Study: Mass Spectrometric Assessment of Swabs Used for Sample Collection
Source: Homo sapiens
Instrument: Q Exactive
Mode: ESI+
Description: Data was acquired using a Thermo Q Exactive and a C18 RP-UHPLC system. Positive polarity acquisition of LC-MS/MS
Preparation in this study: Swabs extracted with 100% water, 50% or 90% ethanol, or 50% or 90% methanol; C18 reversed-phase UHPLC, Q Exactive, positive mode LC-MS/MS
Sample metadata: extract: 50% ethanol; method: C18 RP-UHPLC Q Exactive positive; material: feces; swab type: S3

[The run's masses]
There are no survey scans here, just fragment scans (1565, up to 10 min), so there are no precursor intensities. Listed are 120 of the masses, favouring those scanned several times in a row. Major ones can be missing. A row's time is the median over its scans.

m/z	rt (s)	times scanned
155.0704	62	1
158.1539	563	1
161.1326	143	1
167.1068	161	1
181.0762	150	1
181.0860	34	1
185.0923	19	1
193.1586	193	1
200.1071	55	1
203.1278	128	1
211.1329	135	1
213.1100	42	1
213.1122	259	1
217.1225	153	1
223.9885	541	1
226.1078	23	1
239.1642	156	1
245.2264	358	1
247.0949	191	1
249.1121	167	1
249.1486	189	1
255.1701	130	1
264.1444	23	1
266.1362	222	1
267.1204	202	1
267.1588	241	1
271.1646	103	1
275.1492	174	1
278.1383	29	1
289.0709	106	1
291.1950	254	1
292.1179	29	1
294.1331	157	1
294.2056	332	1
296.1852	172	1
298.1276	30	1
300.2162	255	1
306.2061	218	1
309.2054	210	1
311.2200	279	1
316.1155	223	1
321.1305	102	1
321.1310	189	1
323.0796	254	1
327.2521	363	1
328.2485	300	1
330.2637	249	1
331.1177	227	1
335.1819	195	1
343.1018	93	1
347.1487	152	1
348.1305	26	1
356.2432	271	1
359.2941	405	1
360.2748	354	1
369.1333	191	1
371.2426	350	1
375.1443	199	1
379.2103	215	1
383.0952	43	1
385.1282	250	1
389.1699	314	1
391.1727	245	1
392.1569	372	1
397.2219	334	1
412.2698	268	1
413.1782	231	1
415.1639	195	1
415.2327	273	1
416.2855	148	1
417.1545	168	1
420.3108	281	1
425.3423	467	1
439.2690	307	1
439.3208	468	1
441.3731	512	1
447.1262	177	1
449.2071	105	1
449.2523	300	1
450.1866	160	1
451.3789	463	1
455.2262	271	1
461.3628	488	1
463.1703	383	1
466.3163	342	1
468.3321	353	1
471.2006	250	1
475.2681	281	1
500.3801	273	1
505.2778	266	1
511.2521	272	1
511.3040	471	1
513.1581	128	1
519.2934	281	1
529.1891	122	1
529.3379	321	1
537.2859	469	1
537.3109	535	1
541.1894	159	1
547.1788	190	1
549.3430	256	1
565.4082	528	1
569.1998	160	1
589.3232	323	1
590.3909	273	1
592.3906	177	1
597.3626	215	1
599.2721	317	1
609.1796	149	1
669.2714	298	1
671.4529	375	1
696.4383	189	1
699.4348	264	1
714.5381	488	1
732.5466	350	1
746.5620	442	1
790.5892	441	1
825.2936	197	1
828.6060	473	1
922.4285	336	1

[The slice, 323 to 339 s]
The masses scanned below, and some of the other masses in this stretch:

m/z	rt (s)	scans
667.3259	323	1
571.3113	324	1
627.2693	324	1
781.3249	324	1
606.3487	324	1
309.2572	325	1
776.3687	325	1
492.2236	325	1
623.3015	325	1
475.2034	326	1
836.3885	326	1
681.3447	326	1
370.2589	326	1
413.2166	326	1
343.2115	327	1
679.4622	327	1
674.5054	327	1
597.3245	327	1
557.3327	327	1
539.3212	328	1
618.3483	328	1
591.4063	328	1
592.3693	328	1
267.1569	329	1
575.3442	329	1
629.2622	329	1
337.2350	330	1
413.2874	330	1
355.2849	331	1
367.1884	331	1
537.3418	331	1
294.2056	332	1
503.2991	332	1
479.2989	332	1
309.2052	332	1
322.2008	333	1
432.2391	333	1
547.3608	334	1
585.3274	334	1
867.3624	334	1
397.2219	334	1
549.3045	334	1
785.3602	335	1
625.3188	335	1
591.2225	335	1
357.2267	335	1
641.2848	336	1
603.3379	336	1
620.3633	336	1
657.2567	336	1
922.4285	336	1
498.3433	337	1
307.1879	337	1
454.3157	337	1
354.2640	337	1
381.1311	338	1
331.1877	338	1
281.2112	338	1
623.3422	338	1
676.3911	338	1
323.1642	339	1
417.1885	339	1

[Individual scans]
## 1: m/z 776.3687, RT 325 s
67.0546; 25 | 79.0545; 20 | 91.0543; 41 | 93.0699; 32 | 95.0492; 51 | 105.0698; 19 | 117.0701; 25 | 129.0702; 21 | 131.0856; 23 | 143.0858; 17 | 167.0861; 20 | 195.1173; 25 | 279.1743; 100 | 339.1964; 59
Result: Ion C36H58NO17+, likely [M+NH4]+ of C36H54O17; structure open. (p = 0.84).
Assigned peaks:
- 67.0546 C5H7+
- 79.0545 C6H7+
- 91.0543 C7H7+
- 93.0699 C7H9+
- 95.0492 C6H7O+
- 105.0698 C8H9+
- 117.0701 C9H9+
- 129.0702 C10H9+
- 131.0856 C10H11+
- 143.0858 C11H11+
- 167.0861 C13H11+
- 195.1173 C15H15+
- 279.1743 C20H23O+
- 339.1964 C22H27O3+

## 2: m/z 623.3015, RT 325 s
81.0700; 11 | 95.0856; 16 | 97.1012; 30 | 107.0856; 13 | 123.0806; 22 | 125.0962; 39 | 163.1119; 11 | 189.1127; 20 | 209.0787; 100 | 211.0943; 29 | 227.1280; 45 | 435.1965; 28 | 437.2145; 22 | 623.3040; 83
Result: Ion formula probably C30H48NaO12+. (p = 0.58).
Assigned peaks:
- 81.0700 C6H9+
- 95.0856 C7H11+
- 97.1012 C7H13+
- 107.0856 C8H11+
- 123.0806 C8H11O+
- 125.0962 C8H13O+
- 163.1119 C11H15O+
- 189.1127 C9H17O4+
- 209.0787 C9H14NaO4+
- 211.0943 C9H16NaO4+
- 227.1280 C12H19O4+
- 437.2145 C21H34NaO8+
- 623.3040 C30H48NaO12+ (precursor)

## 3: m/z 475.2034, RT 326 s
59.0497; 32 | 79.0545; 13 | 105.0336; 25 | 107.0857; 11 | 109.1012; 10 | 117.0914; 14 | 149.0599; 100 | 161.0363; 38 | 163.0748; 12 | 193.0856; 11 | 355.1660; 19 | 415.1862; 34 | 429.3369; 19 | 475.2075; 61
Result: Fragments with one fitting formula: 117.0914 C6H13O2+, 109.1012 C8H13+, 107.0857 C8H11+, 79.0545 C6H7+, 59.0497 C3H7O+.

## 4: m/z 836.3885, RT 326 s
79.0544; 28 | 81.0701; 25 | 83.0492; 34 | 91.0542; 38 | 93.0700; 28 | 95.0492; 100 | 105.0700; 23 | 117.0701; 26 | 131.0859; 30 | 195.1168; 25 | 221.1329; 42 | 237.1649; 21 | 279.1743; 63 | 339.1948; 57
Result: Fragments with one fitting formula: 131.0859 C10H11+, 117.0701 C9H9+, 105.0700 C8H9+, 95.0492 C6H7O+, 93.0700 C7H9+, 91.0542 C7H7+, 83.0492 C5H7O+, 81.0701 C6H9+, 79.0544 C6H7+.

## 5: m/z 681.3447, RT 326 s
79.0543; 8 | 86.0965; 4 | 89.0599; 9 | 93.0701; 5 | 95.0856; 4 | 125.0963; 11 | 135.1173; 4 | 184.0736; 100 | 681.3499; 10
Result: Fragments with one fitting formula: 125.0963 C8H13O+, 93.0701 C7H9+, 89.0599 C4H9O2+, 79.0543 C6H7+.

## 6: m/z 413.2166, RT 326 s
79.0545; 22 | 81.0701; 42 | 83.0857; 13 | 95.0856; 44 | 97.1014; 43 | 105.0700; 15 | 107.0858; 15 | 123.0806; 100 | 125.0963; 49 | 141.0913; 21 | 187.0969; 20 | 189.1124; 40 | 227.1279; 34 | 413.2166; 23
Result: Tentative formulas, best first: C21H33O8+ 0.82. Top candidate: [M+H]+ of C21H32O8. If C21H33O8+: fragment formulas: 227.1279 C12H19O4+, 189.1124 C9H17O4+, 187.0969 C9H15O4+, 141.0913 C8H13O2+, 125.0963 C8H13O+, 123.0806 C8H11O+, 107.0858 C8H11+, 105.0700 C8H9+, 97.1014 C7H13+, 95.0856 C7H11+, 83.0857 C6H11+, 81.0701 C6H9+, 79.0545 C6H7+.

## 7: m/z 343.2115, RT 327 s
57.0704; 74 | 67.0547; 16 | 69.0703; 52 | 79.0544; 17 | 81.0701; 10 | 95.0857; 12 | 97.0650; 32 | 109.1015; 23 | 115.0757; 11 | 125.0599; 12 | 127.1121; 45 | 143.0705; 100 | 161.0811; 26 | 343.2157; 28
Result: Composition C18H31O6+; not identified further. (p = 0.94).
Assigned peaks:
- 57.0704 C4H9+
- 67.0547 C5H7+
- 69.0703 C5H9+
- 79.0544 C6H7+
- 81.0701 C6H9+
- 95.0857 C7H11+
- 97.0650 C6H9O+
- 109.1015 C8H13+
- 115.0757 C6H11O2+
- 125.0599 C7H9O2+
- 127.1121 C8H15O+
- 143.0705 C7H11O3+
- 161.0811 C7H13O4+
- 343.2157 C18H31O6+ (precursor)

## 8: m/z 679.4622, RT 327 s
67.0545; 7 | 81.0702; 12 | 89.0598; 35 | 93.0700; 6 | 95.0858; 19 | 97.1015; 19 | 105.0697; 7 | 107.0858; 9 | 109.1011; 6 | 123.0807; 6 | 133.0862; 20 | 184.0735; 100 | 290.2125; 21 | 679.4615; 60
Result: Fragments with one fitting formula: 133.0862 C6H13O3+, 123.0807 C8H11O+, 109.1011 C8H13+, 107.0858 C8H11+, 105.0697 C8H9+, 97.1015 C7H13+, 95.0858 C7H11+, 93.0700 C7H9+, 89.0598 C4H9O2+, 81.0702 C6H9+, 67.0545 C5H7+.

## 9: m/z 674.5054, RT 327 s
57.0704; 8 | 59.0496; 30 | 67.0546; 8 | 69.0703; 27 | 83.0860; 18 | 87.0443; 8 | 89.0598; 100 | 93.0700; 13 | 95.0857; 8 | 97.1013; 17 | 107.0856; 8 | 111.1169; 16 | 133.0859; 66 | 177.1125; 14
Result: Tentatively CCCCCCCCCCCOCCOCCOCCOCCOCCOCCOCCOCCOCCOCCOCCO or a related isomer (C33H68O12, [M+NH4]+). (p = 0.51).
Assigned peaks:
- 57.0704 C4H9+
- 59.0496 C3H7O+
- 67.0546 C5H7+
- 69.0703 C5H9+
- 83.0860 C6H11+
- 87.0443 C4H7O2+
- 89.0598 C4H9O2+
- 93.0700 C7H9+
- 95.0857 C7H11+
- 97.1013 C7H13+
- 107.0856 C8H11+
- 111.1169 C8H15+
- 133.0859 C6H13O3+
- 177.1125 C8H17O4+

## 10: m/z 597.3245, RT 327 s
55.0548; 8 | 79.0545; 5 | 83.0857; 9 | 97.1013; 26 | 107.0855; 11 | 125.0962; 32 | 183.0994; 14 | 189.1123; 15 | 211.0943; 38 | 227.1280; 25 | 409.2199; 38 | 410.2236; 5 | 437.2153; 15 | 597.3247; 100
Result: Ion formula probably C29H50NaO11+.
Assigned peaks:
- 55.0548 C4H7+
- 79.0545 C6H7+
- 83.0857 C6H11+
- 97.1013 C7H13+
- 107.0855 C8H11+
- 125.0962 C8H13O+
- 183.0994 C8H16NaO3+
- 189.1123 C9H17O4+
- 211.0943 C9H16NaO4+
- 227.1280 C12H19O4+
- 409.2199 C20H34NaO7+
- 437.2153 C21H34NaO8+
- 597.3247 C29H50NaO11+ (precursor)

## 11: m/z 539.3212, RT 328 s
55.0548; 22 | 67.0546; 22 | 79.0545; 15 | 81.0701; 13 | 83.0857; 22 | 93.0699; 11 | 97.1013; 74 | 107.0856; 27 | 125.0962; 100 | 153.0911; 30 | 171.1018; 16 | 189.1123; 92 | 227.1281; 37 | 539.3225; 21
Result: Ion formula probably C29H47O9+. Another ion of the same compound would help confirm this. (p = 0.88).
Assigned peaks:
- 55.0548 C4H7+
- 67.0546 C5H7+
- 79.0545 C6H7+
- 81.0701 C6H9+
- 83.0857 C6H11+
- 93.0699 C7H9+
- 97.1013 C7H13+
- 107.0856 C8H11+
- 125.0962 C8H13O+
- 153.0911 C9H13O2+
- 171.1018 C9H15O3+
- 189.1123 C9H17O4+
- 227.1281 C12H19O4+
- 539.3225 C29H47O9+ (precursor)

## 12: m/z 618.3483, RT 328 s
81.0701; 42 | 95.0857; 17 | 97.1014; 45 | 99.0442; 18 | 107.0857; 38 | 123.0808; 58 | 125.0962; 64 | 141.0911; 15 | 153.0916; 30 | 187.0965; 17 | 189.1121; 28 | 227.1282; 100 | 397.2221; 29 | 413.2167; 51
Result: Ion formula probably C30H52NO12+. Another ion of the same compound would help confirm this. (p = 0.73).
Assigned peaks:
- 81.0701 C6H9+
- 95.0857 C7H11+
- 97.1014 C7H13+
- 99.0442 C5H7O2+
- 107.0857 C8H11+
- 123.0808 C8H11O+
- 125.0962 C8H13O+
- 141.0911 C8H13O2+
- 153.0916 C9H13O2+
- 187.0965 C9H15O4+
- 189.1121 C9H17O4+
- 227.1282 C12H19O4+
- 397.2221 C21H33O7+
- 413.2167 C21H33O8+

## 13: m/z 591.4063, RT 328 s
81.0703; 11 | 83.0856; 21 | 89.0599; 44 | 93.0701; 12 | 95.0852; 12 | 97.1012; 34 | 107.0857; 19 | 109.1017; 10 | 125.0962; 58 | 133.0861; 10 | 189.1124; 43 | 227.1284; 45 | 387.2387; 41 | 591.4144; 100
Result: Fragments with one fitting formula: 133.0861 C6H13O3+, 125.0962 C8H13O+, 109.1017 C8H13+, 107.0857 C8H11+, 97.1012 C7H13+, 95.0852 C7H11+, 93.0701 C7H9+, 89.0599 C4H9O2+, 83.0856 C6H11+, 81.0703 C6H9+.

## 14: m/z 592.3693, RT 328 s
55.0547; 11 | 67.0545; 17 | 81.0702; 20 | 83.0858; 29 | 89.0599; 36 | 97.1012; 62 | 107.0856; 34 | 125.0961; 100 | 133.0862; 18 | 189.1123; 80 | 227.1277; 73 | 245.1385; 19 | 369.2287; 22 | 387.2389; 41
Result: Ion C29H54NO11+, likely [M+NH4]+ of C29H50O11; structure open. (p = 0.96).
Assigned peaks:
- 55.0547 C4H7+
- 67.0545 C5H7+
- 81.0702 C6H9+
- 83.0858 C6H11+
- 89.0599 C4H9O2+
- 97.1012 C7H13+
- 107.0856 C8H11+
- 125.0961 C8H13O+
- 133.0862 C6H13O3+
- 189.1123 C9H17O4+
- 227.1277 C12H19O4+
- 245.1385 C12H21O5+
- 369.2287 C20H33O6+
- 387.2389 C20H35O7+

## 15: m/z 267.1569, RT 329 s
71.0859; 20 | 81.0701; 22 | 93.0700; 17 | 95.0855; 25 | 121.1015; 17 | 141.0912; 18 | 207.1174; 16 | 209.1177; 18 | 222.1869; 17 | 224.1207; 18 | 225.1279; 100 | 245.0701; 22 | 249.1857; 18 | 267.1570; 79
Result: Composition C13H24NaO4+; not identified further. Another ion of the same compound would help confirm this.

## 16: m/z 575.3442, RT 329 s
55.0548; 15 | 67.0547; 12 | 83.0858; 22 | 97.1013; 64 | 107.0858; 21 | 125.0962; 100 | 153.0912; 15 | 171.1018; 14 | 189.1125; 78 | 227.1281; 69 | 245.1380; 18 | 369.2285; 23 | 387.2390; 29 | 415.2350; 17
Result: Appears at about the same time as scan 14, and the two masses fit one molecule, C29H50O11, as [M+NH4]+ there and [M+H]+ here. So this ion is probably C29H51O11+.
Assigned peaks:
- 55.0548 C4H7+
- 67.0547 C5H7+
- 83.0858 C6H11+
- 97.1013 C7H13+
- 107.0858 C8H11+
- 125.0962 C8H13O+
- 153.0912 C9H13O2+
- 171.1018 C9H15O3+
- 189.1125 C9H17O4+
- 227.1281 C12H19O4+
- 245.1380 C12H21O5+
- 369.2285 C20H33O6+
- 387.2390 C20H35O7+
- 415.2350 C21H35O8+

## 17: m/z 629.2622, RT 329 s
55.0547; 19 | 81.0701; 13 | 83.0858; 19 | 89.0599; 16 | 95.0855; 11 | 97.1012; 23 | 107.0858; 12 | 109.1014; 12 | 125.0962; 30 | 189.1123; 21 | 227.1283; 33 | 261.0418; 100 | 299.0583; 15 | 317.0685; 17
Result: Fragments with one fitting formula: 125.0962 C8H13O+, 109.1014 C8H13+, 107.0858 C8H11+, 97.1012 C7H13+, 95.0855 C7H11+, 89.0599 C4H9O2+, 83.0858 C6H11+, 81.0701 C6H9+, 55.0547 C4H7+.

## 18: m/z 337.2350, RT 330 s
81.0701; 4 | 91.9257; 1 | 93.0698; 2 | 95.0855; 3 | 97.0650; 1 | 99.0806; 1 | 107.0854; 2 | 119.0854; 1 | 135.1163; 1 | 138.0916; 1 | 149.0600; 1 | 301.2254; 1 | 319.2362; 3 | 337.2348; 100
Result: Ion C18H34NaO4+, likely [M+Na]+ of C18H34O4; structure open. A better scan would help confirm this. (p = 0.87).
Assigned peaks:
- 81.0701 C6H9+
- 93.0698 C7H9+
- 95.0855 C7H11+
- 97.0650 C6H9O+
- 99.0806 C6H11O+
- 107.0854 C8H11+
- 119.0854 C9H11+
- 135.1163 C10H15+
- 337.2348 C18H34NaO4+ (precursor)

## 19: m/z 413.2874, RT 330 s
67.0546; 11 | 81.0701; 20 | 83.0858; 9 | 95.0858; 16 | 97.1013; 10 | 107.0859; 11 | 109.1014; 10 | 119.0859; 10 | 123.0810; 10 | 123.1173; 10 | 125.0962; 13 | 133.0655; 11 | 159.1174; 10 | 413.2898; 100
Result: Fragments with one fitting formula: 159.1174 C12H15+, 125.0962 C8H13O+, 123.1173 C9H15+, 123.0810 C8H11O+, 119.0859 C9H11+, 109.1014 C8H13+, 107.0859 C8H11+, 97.1013 C7H13+, 95.0858 C7H11+, 83.0858 C6H11+, 81.0701 C6H9+, 67.0546 C5H7+. Tentative formulas, best first: C27H41OS+ 0.13.

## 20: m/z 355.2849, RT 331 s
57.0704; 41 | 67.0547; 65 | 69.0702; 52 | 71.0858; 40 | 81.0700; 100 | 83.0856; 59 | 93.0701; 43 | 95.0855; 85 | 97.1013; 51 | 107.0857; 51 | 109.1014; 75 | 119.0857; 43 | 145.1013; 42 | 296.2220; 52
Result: Composition C21H39O4+; not identified further. (p = 1.00).
Assigned peaks:
- 57.0704 C4H9+
- 67.0547 C5H7+
- 69.0702 C5H9+
- 71.0858 C5H11+
- 81.0700 C6H9+
- 83.0856 C6H11+
- 93.0701 C7H9+
- 95.0855 C7H11+
- 97.1013 C7H13+
- 107.0857 C8H11+
- 109.1014 C8H13+
- 119.0857 C9H11+
- 145.1013 C11H13+

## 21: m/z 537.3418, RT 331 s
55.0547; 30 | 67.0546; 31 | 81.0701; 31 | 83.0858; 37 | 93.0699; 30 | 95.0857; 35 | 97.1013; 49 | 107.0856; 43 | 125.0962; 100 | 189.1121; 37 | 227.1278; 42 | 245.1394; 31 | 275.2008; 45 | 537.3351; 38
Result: Ion formula probably C30H49O8+. Another ion of the same compound would help confirm this. (p = 0.78).
Assigned peaks:
- 55.0547 C4H7+
- 67.0546 C5H7+
- 81.0701 C6H9+
- 83.0858 C6H11+
- 93.0699 C7H9+
- 95.0857 C7H11+
- 97.1013 C7H13+
- 107.0856 C8H11+
- 125.0962 C8H13O+
- 189.1121 C9H17O4+
- 227.1278 C12H19O4+
- 245.1394 C12H21O5+
- 275.2008 C18H27O2+

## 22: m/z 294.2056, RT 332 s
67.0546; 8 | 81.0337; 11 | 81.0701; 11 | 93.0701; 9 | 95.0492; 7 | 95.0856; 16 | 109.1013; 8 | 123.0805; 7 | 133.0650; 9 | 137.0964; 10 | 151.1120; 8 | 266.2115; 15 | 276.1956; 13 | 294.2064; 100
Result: Composition C17H28NO3+; not identified further. (p = 0.99).
Assigned peaks:
- 67.0546 C5H7+
- 81.0337 C5H5O+
- 81.0701 C6H9+
- 93.0701 C7H9+
- 95.0492 C6H7O+
- 95.0856 C7H11+
- 109.1013 C8H13+
- 123.0805 C8H11O+
- 133.0650 C9H9O+
- 137.0964 C9H13O+
- 151.1120 C10H15O+
- 266.2115 C16H28NO2+ (loss of CO)
- 276.1956 C17H26NO2+ (loss of H2O)
- 294.2064 C17H28NO3+ (precursor)

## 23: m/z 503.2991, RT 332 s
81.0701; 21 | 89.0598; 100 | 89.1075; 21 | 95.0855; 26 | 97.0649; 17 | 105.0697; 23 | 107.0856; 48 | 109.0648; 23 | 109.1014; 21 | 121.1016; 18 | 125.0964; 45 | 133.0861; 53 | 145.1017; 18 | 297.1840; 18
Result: Ion formula probably C27H44NaO7+. Another ion of the same compound would help confirm this. (p = 0.74).
Assigned peaks:
- 81.0701 C6H9+
- 95.0855 C7H11+
- 97.0649 C6H9O+
- 105.0697 C8H9+
- 107.0856 C8H11+
- 109.0648 C7H9O+
- 109.1014 C8H13+
- 121.1016 C9H13+
- 125.0964 C8H13O+
- 145.1017 C11H13+
- 297.1840 C18H26NaO2+

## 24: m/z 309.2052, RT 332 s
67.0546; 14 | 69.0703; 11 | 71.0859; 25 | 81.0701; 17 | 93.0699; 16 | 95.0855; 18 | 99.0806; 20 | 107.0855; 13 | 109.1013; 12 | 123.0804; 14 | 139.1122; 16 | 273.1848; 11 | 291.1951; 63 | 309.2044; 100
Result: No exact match. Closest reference: FA 18:2;O3 ([M+H-2H2O]+ 293.2111), shifted by +15.9949 (+O). (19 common, 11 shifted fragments) Ion formula C18H29O4+. The scaffold is a hypothesis.
Assigned peaks:
- 67.0546 C5H7+
- 69.0703 C5H9+
- 81.0701 C6H9+
- 93.0699 C7H9+
- 95.0855 C7H11+
- 99.0806 C6H11O+
- 107.0855 C8H11+
- 109.1013 C8H13+
- 123.0804 C8H11O+
- 139.1122 C9H15O+
- 273.1848 C18H25O2+ (loss of 2 H2O)
- 291.1951 C18H27O3+ (loss of H2O)
- 309.2044 C18H29O4+ (precursor)

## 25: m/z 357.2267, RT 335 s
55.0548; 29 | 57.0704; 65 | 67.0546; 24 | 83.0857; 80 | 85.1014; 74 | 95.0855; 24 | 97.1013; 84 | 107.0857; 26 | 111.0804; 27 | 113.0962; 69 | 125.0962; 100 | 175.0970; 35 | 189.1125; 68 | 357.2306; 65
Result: Tentative formulas, best first: C19H33O6+ 0.87. Top candidate: [M+H]+ of C19H32O6. If C19H33O6+: peaks explained: 189.1125 C9H17O4+, 175.0970 C8H15O4+, 125.0962 C8H13O+, 113.0962 C7H13O+, 111.0804 C7H11O+, 107.0857 C8H11+, 97.1013 C7H13+, 95.0855 C7H11+, 85.1014 C6H13+, 83.0857 C6H11+, 67.0546 C5H7+, 57.0704 C4H9+, 55.0548 C4H7+.

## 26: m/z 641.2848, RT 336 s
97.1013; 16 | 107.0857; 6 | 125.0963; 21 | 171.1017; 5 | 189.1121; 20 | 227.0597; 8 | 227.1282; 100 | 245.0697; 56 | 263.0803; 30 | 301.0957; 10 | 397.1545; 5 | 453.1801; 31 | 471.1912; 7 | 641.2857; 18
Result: Fragments with one fitting formula: 125.0963 C8H13O+, 107.0857 C8H11+, 97.1013 C7H13+. Tentative formulas, best first: C37H41N2O8+ 0.12.

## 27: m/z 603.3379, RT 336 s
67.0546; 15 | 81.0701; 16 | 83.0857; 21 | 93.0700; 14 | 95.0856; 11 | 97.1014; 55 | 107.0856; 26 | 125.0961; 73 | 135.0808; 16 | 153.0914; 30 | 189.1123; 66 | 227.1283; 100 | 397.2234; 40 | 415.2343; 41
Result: Ion formula probably C30H51O12+.
Assigned peaks:
- 67.0546 C5H7+
- 81.0701 C6H9+
- 83.0857 C6H11+
- 93.0700 C7H9+
- 95.0856 C7H11+
- 97.1014 C7H13+
- 107.0856 C8H11+
- 125.0961 C8H13O+
- 135.0808 C9H11O+
- 153.0914 C9H13O2+
- 189.1123 C9H17O4+
- 227.1283 C12H19O4+
- 397.2234 C21H33O7+
- 415.2343 C21H35O8+

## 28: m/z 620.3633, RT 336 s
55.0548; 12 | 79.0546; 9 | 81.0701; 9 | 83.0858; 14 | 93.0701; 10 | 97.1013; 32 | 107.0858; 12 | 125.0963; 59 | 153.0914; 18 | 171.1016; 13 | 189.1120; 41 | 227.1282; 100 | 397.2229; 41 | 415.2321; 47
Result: Ion formula probably C30H54NO12+.
Assigned peaks:
- 55.0548 C4H7+
- 79.0546 C6H7+
- 81.0701 C6H9+
- 83.0858 C6H11+
- 93.0701 C7H9+
- 97.1013 C7H13+
- 107.0858 C8H11+
- 125.0963 C8H13O+
- 153.0914 C9H13O2+
- 171.1016 C9H15O3+
- 189.1120 C9H17O4+
- 227.1282 C12H19O4+
- 397.2229 C21H33O7+
- 415.2321 C21H35O8+

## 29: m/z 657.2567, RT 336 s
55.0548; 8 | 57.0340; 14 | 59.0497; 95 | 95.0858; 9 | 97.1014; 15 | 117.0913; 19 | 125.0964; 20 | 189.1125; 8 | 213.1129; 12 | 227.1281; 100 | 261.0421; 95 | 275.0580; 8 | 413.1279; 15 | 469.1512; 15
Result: Fragments with one fitting formula: 125.0964 C8H13O+, 117.0913 C6H13O2+, 97.1014 C7H13+, 95.0858 C7H11+, 59.0497 C3H7O+, 57.0340 C3H5O+, 55.0548 C4H7+.

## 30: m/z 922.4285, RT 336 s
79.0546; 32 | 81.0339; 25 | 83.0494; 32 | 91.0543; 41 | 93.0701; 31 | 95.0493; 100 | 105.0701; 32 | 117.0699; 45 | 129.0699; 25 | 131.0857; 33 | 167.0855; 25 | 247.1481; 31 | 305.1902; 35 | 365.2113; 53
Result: Fragments with one fitting formula: 131.0857 C10H11+, 129.0699 C10H9+, 117.0699 C9H9+, 105.0701 C8H9+, 95.0493 C6H7O+, 93.0701 C7H9+, 91.0543 C7H7+, 83.0494 C5H7O+, 81.0339 C5H5O+, 79.0546 C6H7+.

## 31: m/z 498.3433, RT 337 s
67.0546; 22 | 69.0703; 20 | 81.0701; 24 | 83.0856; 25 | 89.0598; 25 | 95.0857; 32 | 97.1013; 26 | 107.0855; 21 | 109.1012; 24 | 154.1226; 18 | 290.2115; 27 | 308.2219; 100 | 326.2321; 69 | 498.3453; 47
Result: Composition C27H48NO7+; not identified further. (p = 0.92).
Assigned peaks:
- 67.0546 C5H7+
- 69.0703 C5H9+
- 81.0701 C6H9+
- 83.0856 C6H11+
- 95.0857 C7H11+
- 97.1013 C7H13+
- 107.0855 C8H11+
- 109.1012 C8H13+
- 154.1226 C9H16NO+
- 290.2115 C18H28NO2+
- 308.2219 C18H30NO3+
- 326.2321 C18H32NO4+
- 498.3453 C27H48NO7+ (precursor)

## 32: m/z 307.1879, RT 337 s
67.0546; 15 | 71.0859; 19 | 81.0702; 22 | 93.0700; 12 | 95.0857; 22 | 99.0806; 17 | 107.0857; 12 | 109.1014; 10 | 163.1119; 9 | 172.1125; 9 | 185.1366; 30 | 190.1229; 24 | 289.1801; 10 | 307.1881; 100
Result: Ion formula probably C16H28NaO4+. This spectrum alone may not be enough to confirm it. (p = 0.61).
Assigned peaks:
- 67.0546 C5H7+
- 71.0859 C5H11+
- 81.0702 C6H9+
- 93.0700 C7H9+
- 95.0857 C7H11+
- 99.0806 C6H11O+
- 107.0857 C8H11+
- 109.1014 C8H13+
- 163.1119 C11H15O+
- 307.1881 C16H28NaO4+ (precursor)

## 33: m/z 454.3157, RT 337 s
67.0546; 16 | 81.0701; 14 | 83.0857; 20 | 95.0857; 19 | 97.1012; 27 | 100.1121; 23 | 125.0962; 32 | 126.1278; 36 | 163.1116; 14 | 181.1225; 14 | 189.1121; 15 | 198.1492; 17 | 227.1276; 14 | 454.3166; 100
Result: Ion formula probably C25H44NO6+. (p = 0.77).
Assigned peaks:
- 67.0546 C5H7+
- 81.0701 C6H9+
- 83.0857 C6H11+
- 95.0857 C7H11+
- 97.1012 C7H13+
- 100.1121 C6H14N+
- 125.0962 C8H13O+
- 126.1278 C8H16N+
- 163.1116 C11H15O+
- 181.1225 C11H17O2+
- 189.1121 C9H17O4+
- 198.1492 C11H20NO2+
- 227.1276 C12H19O4+
- 454.3166 C25H44NO6+ (precursor)

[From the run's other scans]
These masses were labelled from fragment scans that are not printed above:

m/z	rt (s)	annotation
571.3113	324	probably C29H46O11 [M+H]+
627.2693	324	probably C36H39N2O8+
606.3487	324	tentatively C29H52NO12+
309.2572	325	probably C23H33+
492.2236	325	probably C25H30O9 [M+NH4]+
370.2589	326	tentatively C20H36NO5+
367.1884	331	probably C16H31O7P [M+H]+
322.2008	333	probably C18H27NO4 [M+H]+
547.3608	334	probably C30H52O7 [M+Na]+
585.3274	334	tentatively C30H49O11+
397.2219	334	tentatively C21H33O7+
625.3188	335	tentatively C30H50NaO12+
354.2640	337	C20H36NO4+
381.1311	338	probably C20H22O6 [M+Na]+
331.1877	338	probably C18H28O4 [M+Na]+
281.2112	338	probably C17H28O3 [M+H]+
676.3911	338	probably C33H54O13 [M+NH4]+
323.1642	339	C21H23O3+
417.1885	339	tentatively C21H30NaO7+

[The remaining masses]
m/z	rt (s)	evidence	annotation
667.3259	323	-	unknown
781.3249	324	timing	probably [M+Na]+ of the molecule that gives 776.3687 (C36H54O17)
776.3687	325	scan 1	probably C36H54O17 [M+NH4]+
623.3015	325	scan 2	tentatively C30H48NaO12+
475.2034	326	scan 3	unknown
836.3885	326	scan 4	unknown
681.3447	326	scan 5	unknown
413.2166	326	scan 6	unknown
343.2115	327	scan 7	C18H31O6+
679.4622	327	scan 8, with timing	probably [M+Na]+ of the molecule that gives 674.5054 (C33H68O12), usually a lab contaminant
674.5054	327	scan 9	tentatively CCCCCCCCCCCOCCOCCOCCOCCOCCOCCOCCOCCOCCOCCOCCO or an isomer, C33H68O12 [M+NH4]+, usually a lab contaminant
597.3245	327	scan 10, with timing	probably [M+Na]+ of the molecule that gives 592.3693 (C29H50O11)
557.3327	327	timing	probably [M+H-H2O]+ of the molecule that gives 592.3693 (C29H50O11)
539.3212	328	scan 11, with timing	probably [M+H-2H2O]+ of the molecule that gives 592.3693 (C29H50O11)
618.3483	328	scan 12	tentatively C30H52NO12+
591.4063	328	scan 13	unknown
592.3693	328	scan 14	probably C29H50O11 [M+NH4]+
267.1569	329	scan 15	probably C13H24NaO4+
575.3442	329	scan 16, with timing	probably [M+H]+ of the molecule that gives 592.3693 (C29H50O11)
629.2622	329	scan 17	unknown
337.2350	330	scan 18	probably C18H34O4 [M+Na]+
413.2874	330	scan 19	unknown
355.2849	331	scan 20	C21H39O4+
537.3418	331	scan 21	tentatively C30H49O8+
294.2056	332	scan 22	C17H28NO3+
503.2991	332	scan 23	tentatively C27H44NaO7+
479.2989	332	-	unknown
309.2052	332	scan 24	C18H29O4+
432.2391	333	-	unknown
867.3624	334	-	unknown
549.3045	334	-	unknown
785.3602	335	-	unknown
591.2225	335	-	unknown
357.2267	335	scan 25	unknown
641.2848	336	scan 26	unknown
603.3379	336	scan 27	tentatively C30H51O12+
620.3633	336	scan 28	tentatively C30H54NO12+
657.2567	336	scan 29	unknown
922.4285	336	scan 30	unknown
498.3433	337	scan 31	C27H48NO7+
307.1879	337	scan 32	tentatively C16H28NaO4+
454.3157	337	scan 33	tentatively C25H44NO6+
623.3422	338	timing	probably [M+H-2H2O]+ of the molecule that gives 676.3911 (C33H54O13)

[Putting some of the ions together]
- At 325 s, 2 masses probably come from one molecule, C36H54O17: 776.3687 [M+NH4]+ and 781.3249 [M+Na]+.
- At 327 s, 2 masses probably come from one molecule, tentatively CCCCCCCCCCCOCCOCCOCCOCCOCCOCCOCCOCCOCCOCCOCCO or an isomer (C33H68O12), usually a lab contaminant: 674.5054 [M+NH4]+ and 679.4622 [M+Na]+.
- At 328 s, 5 masses probably come from one molecule, C29H50O11: 592.3693 [M+NH4]+, 575.3442 [M+H]+, 597.3245 [M+Na]+, 557.3327 [M+H-H2O]+ and 539.3212 [M+H-2H2O]+.
- At 338 s, 2 masses probably come from one molecule, C33H54O13: 676.3911 [M+NH4]+ and 623.3422 [M+H-2H2O]+.